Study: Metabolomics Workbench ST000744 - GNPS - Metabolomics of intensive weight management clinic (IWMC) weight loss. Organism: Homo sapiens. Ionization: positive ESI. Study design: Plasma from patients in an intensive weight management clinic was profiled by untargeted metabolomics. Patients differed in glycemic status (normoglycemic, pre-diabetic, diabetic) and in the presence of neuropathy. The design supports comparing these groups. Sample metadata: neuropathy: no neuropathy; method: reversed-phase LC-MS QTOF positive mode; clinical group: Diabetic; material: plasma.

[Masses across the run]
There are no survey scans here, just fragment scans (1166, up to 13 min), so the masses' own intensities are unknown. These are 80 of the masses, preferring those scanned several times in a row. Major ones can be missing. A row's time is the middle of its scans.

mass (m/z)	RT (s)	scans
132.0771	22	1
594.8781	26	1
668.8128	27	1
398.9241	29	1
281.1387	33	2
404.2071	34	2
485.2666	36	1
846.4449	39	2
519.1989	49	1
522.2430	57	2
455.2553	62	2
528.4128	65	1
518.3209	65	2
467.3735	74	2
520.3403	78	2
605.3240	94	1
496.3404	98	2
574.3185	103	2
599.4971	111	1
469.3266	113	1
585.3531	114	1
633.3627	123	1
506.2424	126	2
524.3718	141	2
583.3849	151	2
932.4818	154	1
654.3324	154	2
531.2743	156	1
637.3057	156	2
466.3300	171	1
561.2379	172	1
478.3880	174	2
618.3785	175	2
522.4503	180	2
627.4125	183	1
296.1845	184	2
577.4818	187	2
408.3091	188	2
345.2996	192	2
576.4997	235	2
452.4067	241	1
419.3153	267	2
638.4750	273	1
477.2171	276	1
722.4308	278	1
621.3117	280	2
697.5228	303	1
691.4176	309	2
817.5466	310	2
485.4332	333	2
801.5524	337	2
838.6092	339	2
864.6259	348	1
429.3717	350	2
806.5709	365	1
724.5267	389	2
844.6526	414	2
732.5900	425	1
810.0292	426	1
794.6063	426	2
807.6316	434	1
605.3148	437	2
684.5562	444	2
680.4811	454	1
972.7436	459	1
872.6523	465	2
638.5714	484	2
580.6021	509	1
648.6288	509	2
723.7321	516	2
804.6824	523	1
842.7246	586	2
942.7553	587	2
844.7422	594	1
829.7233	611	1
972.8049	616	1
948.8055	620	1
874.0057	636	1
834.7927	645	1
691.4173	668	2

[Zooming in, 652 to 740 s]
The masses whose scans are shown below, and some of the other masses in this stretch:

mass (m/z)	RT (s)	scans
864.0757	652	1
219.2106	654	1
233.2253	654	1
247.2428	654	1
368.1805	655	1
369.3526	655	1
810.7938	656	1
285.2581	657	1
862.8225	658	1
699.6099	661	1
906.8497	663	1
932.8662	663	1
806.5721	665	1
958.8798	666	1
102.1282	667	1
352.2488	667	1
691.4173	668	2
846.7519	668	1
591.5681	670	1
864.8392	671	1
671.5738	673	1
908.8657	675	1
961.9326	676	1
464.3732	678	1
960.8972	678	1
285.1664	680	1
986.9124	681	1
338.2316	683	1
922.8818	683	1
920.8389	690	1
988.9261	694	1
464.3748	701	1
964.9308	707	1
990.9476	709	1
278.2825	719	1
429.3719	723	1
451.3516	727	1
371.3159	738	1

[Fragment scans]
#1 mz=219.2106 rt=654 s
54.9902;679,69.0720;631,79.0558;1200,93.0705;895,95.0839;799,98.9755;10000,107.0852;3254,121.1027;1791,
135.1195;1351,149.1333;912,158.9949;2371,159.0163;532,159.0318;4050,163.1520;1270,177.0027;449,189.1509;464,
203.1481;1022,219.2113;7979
Tentative composition C16H27+. A better scan would help confirm this. Much of the strong signal is not assigned to this ion.

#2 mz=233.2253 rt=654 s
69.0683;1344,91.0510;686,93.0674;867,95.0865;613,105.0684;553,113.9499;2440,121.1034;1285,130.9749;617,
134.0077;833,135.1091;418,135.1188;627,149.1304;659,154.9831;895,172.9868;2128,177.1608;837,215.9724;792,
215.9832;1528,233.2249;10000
Tentative composition C17H29+. This spectrum alone may not be enough to confirm it.

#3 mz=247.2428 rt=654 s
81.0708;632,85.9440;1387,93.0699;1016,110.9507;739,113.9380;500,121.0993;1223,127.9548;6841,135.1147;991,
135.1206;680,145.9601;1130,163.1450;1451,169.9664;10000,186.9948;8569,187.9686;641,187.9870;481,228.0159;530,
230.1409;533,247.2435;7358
By mass alone: 93.0699 C7H9+, 81.0708 C6H9+.

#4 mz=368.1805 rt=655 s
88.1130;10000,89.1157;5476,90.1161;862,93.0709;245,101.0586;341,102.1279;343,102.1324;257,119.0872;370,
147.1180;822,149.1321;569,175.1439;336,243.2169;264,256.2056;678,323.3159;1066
By mass alone: 149.1321 C11H17+, 88.1130 C5H14N+.

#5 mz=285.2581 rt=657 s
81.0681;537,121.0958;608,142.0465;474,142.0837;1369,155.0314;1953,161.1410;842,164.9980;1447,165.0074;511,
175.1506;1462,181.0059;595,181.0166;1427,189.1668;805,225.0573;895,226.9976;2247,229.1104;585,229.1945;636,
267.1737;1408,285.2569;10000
Mass differences fit C4H8 to 229.1945.

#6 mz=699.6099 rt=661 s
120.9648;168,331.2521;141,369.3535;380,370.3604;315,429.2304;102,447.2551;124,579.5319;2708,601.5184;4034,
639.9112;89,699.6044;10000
Candidate ion formulas, none certain: C42H83O7+ 0.15.

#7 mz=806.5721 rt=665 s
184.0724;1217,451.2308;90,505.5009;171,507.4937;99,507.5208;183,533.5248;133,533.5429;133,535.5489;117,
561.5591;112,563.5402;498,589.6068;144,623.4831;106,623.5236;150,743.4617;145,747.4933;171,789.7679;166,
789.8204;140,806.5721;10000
Likely the lipid PC 38:6 (C46H80NO8P, [M+H]+).
Peak formulas, by exact mass: m/z 184.0724 C5H15NO4P+ | m/z 505.5009 C34H65O2+ | m/z 507.4937 C37H63+ | m/z 561.5591 C38H73O2+ | m/z 563.5402 C37H71O3+ | m/z 747.4933 C43H72O8P+ loss of C3H9N | m/z 806.5721 C46H81NO8P+ precursor

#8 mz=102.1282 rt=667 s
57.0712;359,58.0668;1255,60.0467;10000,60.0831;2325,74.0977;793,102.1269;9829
Tentative composition C6H16N+. Much of the strong signal is not assigned to this ion.

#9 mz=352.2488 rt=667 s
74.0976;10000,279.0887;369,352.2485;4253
Tentative composition C20H34NO4+. A better scan would help confirm this.

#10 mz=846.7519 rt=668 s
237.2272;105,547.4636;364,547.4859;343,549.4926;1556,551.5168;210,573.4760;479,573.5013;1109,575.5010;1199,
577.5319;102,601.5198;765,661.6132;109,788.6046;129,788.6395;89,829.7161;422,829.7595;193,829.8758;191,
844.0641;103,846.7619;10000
Composition C53H100NO6+; not identified further. A better scan would help confirm this.

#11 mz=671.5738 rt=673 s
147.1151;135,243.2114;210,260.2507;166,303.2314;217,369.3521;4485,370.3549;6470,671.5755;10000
A weak lead: CE 18:2, C45H76O2, [M+Na]+.
Peak formulas, by exact mass: m/z 369.3521 C27H45+ | m/z 671.5755 C45H76NaO2+ precursor

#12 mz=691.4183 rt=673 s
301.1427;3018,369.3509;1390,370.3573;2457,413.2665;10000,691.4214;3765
Tentative composition C40H60NaO8+.

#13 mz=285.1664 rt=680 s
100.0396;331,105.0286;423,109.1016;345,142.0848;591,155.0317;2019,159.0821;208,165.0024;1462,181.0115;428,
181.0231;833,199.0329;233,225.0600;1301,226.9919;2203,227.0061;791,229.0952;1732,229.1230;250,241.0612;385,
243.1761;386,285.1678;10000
By mass alone: 109.1016 C8H13+.

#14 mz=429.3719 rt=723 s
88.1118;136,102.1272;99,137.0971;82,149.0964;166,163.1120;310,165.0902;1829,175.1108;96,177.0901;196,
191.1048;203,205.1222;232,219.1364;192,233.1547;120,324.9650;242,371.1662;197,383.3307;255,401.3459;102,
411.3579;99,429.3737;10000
Mass differences fit C2H6O to 383.3307. Candidate ion formulas, none certain: C29H49O2+ 0.84; C24H49N2O4+ 0.12. Assuming C29H49O2+: assigned ions: 383.3307 C27H43O+, 233.1547 C15H21O2+, 205.1222 C13H17O2+, 177.0901 C11H13O2+, 175.1108 C12H15O+, 165.0902 C10H13O2+, 163.1120 C11H15O+, 149.0964 C10H13O+, 137.0971 C9H13O+.

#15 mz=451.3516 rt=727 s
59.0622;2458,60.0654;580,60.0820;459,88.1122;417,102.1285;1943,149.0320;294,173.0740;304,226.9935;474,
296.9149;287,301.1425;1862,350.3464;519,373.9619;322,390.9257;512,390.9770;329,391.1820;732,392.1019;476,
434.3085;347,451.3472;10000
By mass alone: 102.1285 C6H16N+, 88.1122 C5H14N+.

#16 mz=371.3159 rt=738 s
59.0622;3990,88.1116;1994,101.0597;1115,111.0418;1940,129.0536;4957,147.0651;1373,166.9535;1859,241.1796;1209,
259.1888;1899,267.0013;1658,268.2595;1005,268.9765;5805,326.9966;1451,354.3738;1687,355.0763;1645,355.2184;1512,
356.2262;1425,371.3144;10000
By mass alone: 88.1116 C5H14N+.

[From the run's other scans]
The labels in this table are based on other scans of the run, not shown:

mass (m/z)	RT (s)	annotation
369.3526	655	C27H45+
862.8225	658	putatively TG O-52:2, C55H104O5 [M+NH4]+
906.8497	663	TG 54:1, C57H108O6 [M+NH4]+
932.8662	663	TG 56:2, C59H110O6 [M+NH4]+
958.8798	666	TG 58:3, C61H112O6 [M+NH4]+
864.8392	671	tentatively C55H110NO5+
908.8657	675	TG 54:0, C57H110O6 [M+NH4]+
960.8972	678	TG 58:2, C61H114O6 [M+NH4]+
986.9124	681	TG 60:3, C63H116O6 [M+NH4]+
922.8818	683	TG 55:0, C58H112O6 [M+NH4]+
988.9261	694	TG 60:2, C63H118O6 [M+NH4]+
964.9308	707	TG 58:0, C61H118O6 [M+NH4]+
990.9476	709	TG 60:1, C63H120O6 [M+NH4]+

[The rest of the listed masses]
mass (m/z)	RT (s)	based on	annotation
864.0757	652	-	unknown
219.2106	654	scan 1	tentatively C16H27+ (the spectrum may be mixed)
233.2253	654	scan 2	tentatively C17H29+
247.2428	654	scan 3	unknown
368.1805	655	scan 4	unknown
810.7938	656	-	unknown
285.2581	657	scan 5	unknown
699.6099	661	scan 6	unknown
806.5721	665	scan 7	likely PC 38:6, C46H80NO8P [M+H]+
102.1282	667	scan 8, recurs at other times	tentatively C6H16N+ (the spectrum may be mixed) (perhaps background, or a peak's tail)
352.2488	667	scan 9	tentatively C20H34NO4+
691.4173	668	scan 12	tentatively C40H60NaO8+
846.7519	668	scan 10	probably C53H100NO6+
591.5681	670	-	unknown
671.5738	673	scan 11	tentatively CE 18:2, C45H76O2 [M+Na]+
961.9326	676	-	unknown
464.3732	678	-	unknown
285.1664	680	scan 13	unknown
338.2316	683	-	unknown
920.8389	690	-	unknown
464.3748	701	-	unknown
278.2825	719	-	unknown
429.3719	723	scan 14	unknown
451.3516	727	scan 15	unknown
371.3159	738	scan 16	unknown